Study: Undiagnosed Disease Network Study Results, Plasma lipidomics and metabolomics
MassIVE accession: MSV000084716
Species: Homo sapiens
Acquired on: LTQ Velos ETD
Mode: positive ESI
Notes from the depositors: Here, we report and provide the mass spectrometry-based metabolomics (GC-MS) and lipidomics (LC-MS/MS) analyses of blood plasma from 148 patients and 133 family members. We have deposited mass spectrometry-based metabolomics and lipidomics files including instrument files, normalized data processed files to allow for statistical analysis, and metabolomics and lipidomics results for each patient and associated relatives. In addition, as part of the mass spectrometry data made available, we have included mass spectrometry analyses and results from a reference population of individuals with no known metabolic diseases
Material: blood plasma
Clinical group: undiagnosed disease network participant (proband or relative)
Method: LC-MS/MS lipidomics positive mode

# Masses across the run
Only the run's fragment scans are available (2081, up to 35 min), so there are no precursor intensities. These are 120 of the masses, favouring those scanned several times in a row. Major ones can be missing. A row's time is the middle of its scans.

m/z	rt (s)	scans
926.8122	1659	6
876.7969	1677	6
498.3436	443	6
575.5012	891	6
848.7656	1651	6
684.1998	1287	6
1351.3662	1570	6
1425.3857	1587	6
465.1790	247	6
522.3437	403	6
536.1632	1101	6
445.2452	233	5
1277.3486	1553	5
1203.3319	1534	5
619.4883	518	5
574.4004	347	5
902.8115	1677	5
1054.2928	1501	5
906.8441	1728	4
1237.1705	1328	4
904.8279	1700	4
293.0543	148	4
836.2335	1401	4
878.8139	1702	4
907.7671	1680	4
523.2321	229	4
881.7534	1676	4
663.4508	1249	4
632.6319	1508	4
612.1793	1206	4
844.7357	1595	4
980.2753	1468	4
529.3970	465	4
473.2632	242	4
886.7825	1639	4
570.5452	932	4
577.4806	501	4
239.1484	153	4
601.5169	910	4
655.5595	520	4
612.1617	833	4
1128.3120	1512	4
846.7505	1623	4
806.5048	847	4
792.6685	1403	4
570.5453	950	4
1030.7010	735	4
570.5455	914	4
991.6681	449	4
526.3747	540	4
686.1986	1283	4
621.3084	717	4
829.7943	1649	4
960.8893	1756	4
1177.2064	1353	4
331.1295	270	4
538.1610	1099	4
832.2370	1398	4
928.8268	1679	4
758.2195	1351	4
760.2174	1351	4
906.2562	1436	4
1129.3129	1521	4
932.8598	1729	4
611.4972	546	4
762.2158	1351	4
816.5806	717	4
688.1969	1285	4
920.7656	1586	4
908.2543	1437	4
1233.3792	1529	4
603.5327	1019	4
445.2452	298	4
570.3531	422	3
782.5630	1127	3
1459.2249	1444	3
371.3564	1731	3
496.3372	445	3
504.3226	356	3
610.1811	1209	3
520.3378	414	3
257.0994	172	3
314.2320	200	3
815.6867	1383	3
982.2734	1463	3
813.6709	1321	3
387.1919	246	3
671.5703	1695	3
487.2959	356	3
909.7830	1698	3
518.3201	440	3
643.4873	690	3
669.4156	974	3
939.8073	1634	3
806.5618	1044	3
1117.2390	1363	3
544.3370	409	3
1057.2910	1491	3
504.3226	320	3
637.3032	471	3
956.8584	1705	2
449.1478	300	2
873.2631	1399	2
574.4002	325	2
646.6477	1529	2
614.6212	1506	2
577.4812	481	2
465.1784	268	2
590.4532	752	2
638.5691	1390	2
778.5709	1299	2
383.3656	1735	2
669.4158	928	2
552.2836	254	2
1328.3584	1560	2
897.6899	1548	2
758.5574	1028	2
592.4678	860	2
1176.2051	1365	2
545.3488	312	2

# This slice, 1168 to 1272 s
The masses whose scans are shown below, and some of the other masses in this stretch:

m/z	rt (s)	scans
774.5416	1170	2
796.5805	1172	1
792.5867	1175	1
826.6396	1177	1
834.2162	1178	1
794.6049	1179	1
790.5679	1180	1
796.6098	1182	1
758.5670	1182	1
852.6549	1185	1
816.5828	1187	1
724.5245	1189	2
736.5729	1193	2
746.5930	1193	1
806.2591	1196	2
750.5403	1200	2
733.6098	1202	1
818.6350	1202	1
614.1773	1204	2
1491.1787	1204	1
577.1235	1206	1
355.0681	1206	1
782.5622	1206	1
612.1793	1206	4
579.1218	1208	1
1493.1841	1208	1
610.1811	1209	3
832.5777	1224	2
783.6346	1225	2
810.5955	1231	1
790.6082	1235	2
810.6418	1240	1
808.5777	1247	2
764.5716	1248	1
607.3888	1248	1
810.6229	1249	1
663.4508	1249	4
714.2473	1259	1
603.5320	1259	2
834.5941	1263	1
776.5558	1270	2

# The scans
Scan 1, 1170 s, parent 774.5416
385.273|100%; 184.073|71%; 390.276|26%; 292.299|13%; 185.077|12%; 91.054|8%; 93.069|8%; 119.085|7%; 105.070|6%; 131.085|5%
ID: The ion is C45H77NO7P+. Confidence 0.99. Class: Glycerophospholipids.
Peak formulas, by exact mass:
- 91.054 C7H7+
- 93.069 C7H9+
- 105.070 C8H9+
- 119.085 C9H11+
- 131.085 C10H11+
- 184.073 C5H15NO4P+
- 292.299 C20H38N+
- 385.273 C25H37O3+
- 390.276 C20H41NO4P+

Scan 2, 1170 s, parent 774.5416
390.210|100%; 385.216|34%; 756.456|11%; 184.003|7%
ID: The ion is C45H77NO7P+. Confidence 0.97. Class: Glycerophospholipids. This scan alone may not settle the call.
Peak formulas, by exact mass:
- 385.216 C27H29O2+

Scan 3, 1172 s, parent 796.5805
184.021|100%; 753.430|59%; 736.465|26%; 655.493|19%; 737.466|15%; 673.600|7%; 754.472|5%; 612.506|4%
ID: Best ion formula, uncertain: C45H83NO8P+. This scan alone may not settle the call.

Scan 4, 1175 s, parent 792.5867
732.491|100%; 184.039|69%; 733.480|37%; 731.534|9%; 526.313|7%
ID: The ion is C46H83NO7P+. Some main peaks are unassigned, so the spectrum may be mixed.

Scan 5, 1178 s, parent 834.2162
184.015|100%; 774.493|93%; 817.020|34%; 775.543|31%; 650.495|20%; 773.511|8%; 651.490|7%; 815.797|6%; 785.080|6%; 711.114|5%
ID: Reads as siloxane background ion. This scan alone may not settle the call. Confidence 0.93.

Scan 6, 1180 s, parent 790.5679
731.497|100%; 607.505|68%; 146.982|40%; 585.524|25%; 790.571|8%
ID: Ion C44H82NNaO7P+, likely [M+Na]+ of C44H82NO7P; structure open. Confidence 0.75. Class: Glycerophospholipids.
Peak formulas, by exact mass:
- 146.982 C2H5NaO4P+
- 585.524 C39H69O3+
- 731.497 C41H73NaO7P+ (loss of C3H9N)
- 790.571 C44H82NNaO7P+ (precursor)

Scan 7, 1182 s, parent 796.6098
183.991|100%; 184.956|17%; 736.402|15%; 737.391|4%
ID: Best ion formula, uncertain: C46H85NO7P+. The selected precursor is its M+2 isotope peak. Confidence 0.53.

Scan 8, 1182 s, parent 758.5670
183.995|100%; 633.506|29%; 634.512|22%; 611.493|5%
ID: Ion C42H81NO8P+, likely [M+H]+ of C42H80NO8P; structure open. This scan alone may not settle the call. Confidence 0.73.

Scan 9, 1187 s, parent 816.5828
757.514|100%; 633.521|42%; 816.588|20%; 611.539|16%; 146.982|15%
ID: Ion C46H84NNaO7P+, likely [M+Na]+ of C46H84NO7P; structure open. Confidence 0.95. Class: Glycerophospholipids.
Peak formulas, by exact mass:
- 146.982 C2H5NaO4P+
- 757.514 C43H75NaO7P+ (loss of C3H9N)
- 816.588 C46H84NNaO7P+ (precursor)

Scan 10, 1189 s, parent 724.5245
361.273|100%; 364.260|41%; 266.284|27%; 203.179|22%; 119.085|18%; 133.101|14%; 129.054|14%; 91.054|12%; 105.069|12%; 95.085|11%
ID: The ion is C41H75NO7P+. Confidence 1.00.
Peak formulas, by exact mass:
- 91.054 C7H7+
- 95.085 C7H11+
- 105.069 C8H9+
- 119.085 C9H11+
- 129.054 C6H9O3+
- 133.101 C10H13+
- 203.179 C15H23+
- 266.284 C18H36N+
- 361.273 C23H37O3+
- 364.260 C18H39NO4P+

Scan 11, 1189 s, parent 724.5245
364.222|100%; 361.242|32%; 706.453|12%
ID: Best ion formula, uncertain: C41H75NO7P+. This scan alone may not settle the call.

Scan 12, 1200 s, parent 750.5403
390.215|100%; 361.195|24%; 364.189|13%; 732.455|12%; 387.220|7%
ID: Best ion formula, uncertain: C43H77NO7P+. This scan alone may not settle the call. Confidence 0.75.
Peak formulas, by exact mass:
- 361.195 C28H25+

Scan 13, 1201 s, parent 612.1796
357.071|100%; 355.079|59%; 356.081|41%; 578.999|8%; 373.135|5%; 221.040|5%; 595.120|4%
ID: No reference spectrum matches. Tentative formulas, best first: C29H30N3O12+, score 0.13.

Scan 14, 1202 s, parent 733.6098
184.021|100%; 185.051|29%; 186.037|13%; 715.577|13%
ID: Best ion formula, uncertain: C41H84N2O6P+. The selected precursor is its M+2 isotope peak.

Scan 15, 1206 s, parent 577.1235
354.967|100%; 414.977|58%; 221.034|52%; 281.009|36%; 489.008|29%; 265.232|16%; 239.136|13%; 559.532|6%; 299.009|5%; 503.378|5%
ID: Reads as siloxane background ion. This scan alone may not settle the call. Confidence 0.93.

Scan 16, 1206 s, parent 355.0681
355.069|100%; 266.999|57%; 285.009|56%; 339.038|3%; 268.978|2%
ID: Reads as siloxane background ion. Confidence 0.95.

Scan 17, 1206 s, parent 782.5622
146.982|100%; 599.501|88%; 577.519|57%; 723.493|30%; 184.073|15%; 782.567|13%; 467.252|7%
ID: Lipid PC 34:1 (C42H82NO8P, [M+Na]+); chains and positions are not fixed. Confidence 0.97.
Peak formulas, by exact mass:
- 146.982 C2H5NaO4P+
- 467.252 C23H41NaO6P+
- 577.519 C37H69O4+
- 723.493 C39H73NaO8P+ (loss of C3H9N)
- 782.567 C42H82NNaO8P+ (precursor)

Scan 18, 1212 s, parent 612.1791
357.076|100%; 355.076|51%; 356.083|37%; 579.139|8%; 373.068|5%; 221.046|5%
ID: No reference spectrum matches. Tentative formulas, best first: C29H30N3O12+, score 0.09.

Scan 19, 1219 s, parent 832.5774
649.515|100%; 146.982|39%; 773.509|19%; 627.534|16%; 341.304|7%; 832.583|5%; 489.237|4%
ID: Tentatively the lipid PC 38:4 (C46H84NO8P, [M+Na]+). Confidence 0.50.
Peak formulas, by exact mass:
- 146.982 C2H5NaO4P+
- 341.304 C21H41O3+
- 489.237 C25H39NaO6P+
- 627.534 C41H71O4+
- 773.509 C43H75NaO8P+ (loss of C3H9N)
- 832.583 C46H84NNaO8P+ (precursor)

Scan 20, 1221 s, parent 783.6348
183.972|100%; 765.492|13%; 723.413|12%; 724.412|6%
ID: The ion is C45H88N2O6P+. This scan alone may not settle the call. Some main peaks are unassigned, so the spectrum may be mixed.

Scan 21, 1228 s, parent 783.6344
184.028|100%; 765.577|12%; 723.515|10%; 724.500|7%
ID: Probably SM 40:3;O2, C45H87N2O6P, as [M+H]+. This scan alone may not settle the call. Confidence 0.78.
Peak formulas, by exact mass:
- 184.028 C8H9O3P+•

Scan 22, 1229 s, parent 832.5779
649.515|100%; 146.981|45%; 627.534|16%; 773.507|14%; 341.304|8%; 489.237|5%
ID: Tentatively the lipid PC 38:4 (C46H84NO8P, [M+Na]+). Confidence 0.50.
Peak formulas, by exact mass:
- 146.981 C2H5NaO4P+
- 341.304 C21H41O3+
- 489.237 C25H39NaO6P+
- 773.507 C43H75NaO8P+ (loss of C3H9N)

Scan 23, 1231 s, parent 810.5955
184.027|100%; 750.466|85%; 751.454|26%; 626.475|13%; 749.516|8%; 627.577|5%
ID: Best ion formula, uncertain: C46H85NO8P+.

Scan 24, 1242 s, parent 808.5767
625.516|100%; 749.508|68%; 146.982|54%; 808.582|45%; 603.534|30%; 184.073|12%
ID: Best ion formula, uncertain: C44H84NNaO8P+. Confidence 0.64. Class: Glycerophospholipids.
Peak formulas, by exact mass:
- 146.982 C2H5NaO4P+
- 603.534 C39H71O4+
- 749.508 C41H75NaO8P+ (loss of C3H9N)
- 808.582 C44H84NNaO8P+ (precursor)

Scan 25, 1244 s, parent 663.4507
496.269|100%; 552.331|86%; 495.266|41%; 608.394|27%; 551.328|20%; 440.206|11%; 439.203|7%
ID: Likely Tris(2,4-di-tert-butylphenyl)phosphate, CC(C)(C)c1ccc(OP(=O)(Oc2ccc(C(C)(C)C)cc2C(C)(C)C)Oc2ccc(C(C)(C)C)cc2C(C)(C)C)c(C(C)(C)C)c1 (C42H63O4P, [M+H]+).

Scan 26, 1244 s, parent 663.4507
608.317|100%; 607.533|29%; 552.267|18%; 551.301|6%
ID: The ion is C42H64O4P+. This scan alone may not settle the call. Some main peaks are unassigned, so the spectrum may be mixed.

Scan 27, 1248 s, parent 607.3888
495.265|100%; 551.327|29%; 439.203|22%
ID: Ion C38H56O4P+, likely [M+H]+ of C38H55O4P; structure open. Confidence 0.88. Class: Organic phosphoric acids and derivatives.
Candidates for C38H55O4P [M+H]+, with the chance of each:
- 0.16 CC(C)(C)c1ccc(OP(=O)(Oc2ccc(C(C)(C)C)cc2C(C)(C)C)Oc2ccc(C(C)(C)C)cc2C(C)(C)C)cc1 (in silico)
- 0.04 (2-tert-butylphenyl) bis(2,4-ditert-butylphenyl) phosphate, CC(C)(C)c1ccc(OP(=O)(Oc2ccccc2C(C)(C)C)Oc2ccc(C(C)(C)C)cc2C(C)(C)C)c(C(C)(C)C)c1
- 0.80 none of these
Peak formulas, by exact mass:
- 439.203 C26H32O4P+ (loss of C12H24)
- 495.265 C30H40O4P+ (loss of C8H16)
- 551.327 C34H48O4P+ (loss of C4H8)

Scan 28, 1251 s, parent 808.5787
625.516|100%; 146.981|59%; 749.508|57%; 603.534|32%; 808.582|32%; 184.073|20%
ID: Best ion formula, uncertain: C44H84NNaO8P+. Confidence 0.64.
Peak formulas, by exact mass:
- 146.981 C2H5NaO4P+
- 749.508 C41H75NaO8P+ (loss of C3H9N)
- 808.582 C44H84NNaO8P+ (precursor)

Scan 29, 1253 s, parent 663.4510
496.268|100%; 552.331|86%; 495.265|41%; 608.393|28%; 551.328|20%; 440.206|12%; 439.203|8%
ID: Likely Tris(2,4-di-tert-butylphenyl)phosphate, CC(C)(C)c1ccc(OP(=O)(Oc2ccc(C(C)(C)C)cc2C(C)(C)C)Oc2ccc(C(C)(C)C)cc2C(C)(C)C)c(C(C)(C)C)c1 (C42H63O4P, [M+H]+). Some main peaks are unassigned, so the spectrum may be mixed.

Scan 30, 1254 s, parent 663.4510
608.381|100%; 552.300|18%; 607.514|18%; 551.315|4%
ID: The ion is C42H64O4P+. This scan alone may not settle the call. Some main peaks are unassigned, so the spectrum may be mixed.

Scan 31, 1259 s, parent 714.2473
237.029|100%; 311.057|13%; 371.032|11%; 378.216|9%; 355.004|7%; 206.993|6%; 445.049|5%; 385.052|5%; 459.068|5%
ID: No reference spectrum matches. Tentative formulas, best first: C34H40N3O14+, score 0.10.

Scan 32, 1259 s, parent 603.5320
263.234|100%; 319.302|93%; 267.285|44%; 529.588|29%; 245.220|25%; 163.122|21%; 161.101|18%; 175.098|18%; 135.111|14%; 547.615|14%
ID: Best ion formula, uncertain: C39H71O4+.

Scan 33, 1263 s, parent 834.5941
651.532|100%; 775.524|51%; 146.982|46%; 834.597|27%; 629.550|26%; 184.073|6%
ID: Best ion formula, uncertain: C46H86NNaO8P+. Confidence 0.59. Class: Glycerophospholipids.
Peak formulas, by exact mass:
- 146.982 C2H5NaO4P+
- 775.524 C43H77NaO8P+ (loss of C3H9N)
- 834.597 C46H86NNaO8P+ (precursor)

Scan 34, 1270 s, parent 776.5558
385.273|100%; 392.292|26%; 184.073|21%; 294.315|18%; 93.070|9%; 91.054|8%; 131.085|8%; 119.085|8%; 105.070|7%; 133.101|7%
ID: The ion is C45H79NO7P+. Confidence 1.00. Class: Glycerophospholipids.
Peak formulas, by exact mass:
- 91.054 C7H7+
- 93.070 C7H9+
- 105.070 C8H9+
- 119.085 C9H11+
- 131.085 C10H11+
- 133.101 C10H13+
- 184.073 C5H15NO4P+
- 294.315 C20H40N+
- 385.273 C25H37O3+
- 392.292 C20H43NO4P+

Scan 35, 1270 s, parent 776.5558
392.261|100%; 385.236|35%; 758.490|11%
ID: The ion is C45H79NO7P+. Confidence 0.97. Class: Glycerophospholipids. This scan alone may not settle the call.
Peak formulas, by exact mass:
- 385.236 C24H33O4+

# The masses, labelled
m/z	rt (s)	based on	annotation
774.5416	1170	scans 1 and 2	C45H77NO7P+
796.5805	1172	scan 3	tentatively C45H83NO8P+
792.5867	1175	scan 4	probably C46H83NO7P+ (the spectrum may be mixed)
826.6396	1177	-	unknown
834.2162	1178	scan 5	probably a siloxane background ion
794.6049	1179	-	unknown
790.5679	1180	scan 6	probably C44H82NO7P [M+Na]+
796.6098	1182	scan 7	perhaps an isotope peak of C46H85NO7P+
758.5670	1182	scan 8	probably C42H80NO8P [M+H]+
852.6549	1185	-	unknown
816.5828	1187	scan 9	probably C46H84NO7P [M+Na]+
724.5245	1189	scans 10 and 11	C41H75NO7P+
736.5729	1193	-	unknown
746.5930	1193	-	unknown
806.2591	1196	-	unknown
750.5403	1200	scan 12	tentatively C43H77NO7P+
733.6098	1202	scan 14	perhaps an isotope peak of C41H84N2O6P+
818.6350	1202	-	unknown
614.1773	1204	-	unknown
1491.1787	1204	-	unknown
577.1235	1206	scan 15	probably a siloxane background ion
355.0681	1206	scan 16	probably a siloxane background ion
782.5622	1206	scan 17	PC 34:1, C42H82NO8P [M+Na]+
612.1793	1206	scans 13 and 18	unknown
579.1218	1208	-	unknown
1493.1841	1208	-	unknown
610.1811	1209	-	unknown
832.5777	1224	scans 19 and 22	tentatively PC 38:4, C46H84NO8P [M+Na]+
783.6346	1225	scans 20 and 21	likely SM 40:3;O2, C45H87N2O6P [M+H]+
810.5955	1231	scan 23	tentatively C46H85NO8P+
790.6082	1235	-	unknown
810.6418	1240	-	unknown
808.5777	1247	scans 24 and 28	tentatively C44H84NNaO8P+
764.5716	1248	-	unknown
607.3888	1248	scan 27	probably C38H55O4P [M+H]+
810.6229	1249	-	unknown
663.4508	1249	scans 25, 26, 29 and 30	likely Tris(2,4-di-tert-butylphenyl)phosphate, C42H63O4P [M+H]+, usually a lab contaminant
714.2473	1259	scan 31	unknown
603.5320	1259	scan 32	tentatively C39H71O4+
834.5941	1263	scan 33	tentatively C46H86NNaO8P+
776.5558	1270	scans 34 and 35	C45H79NO7P+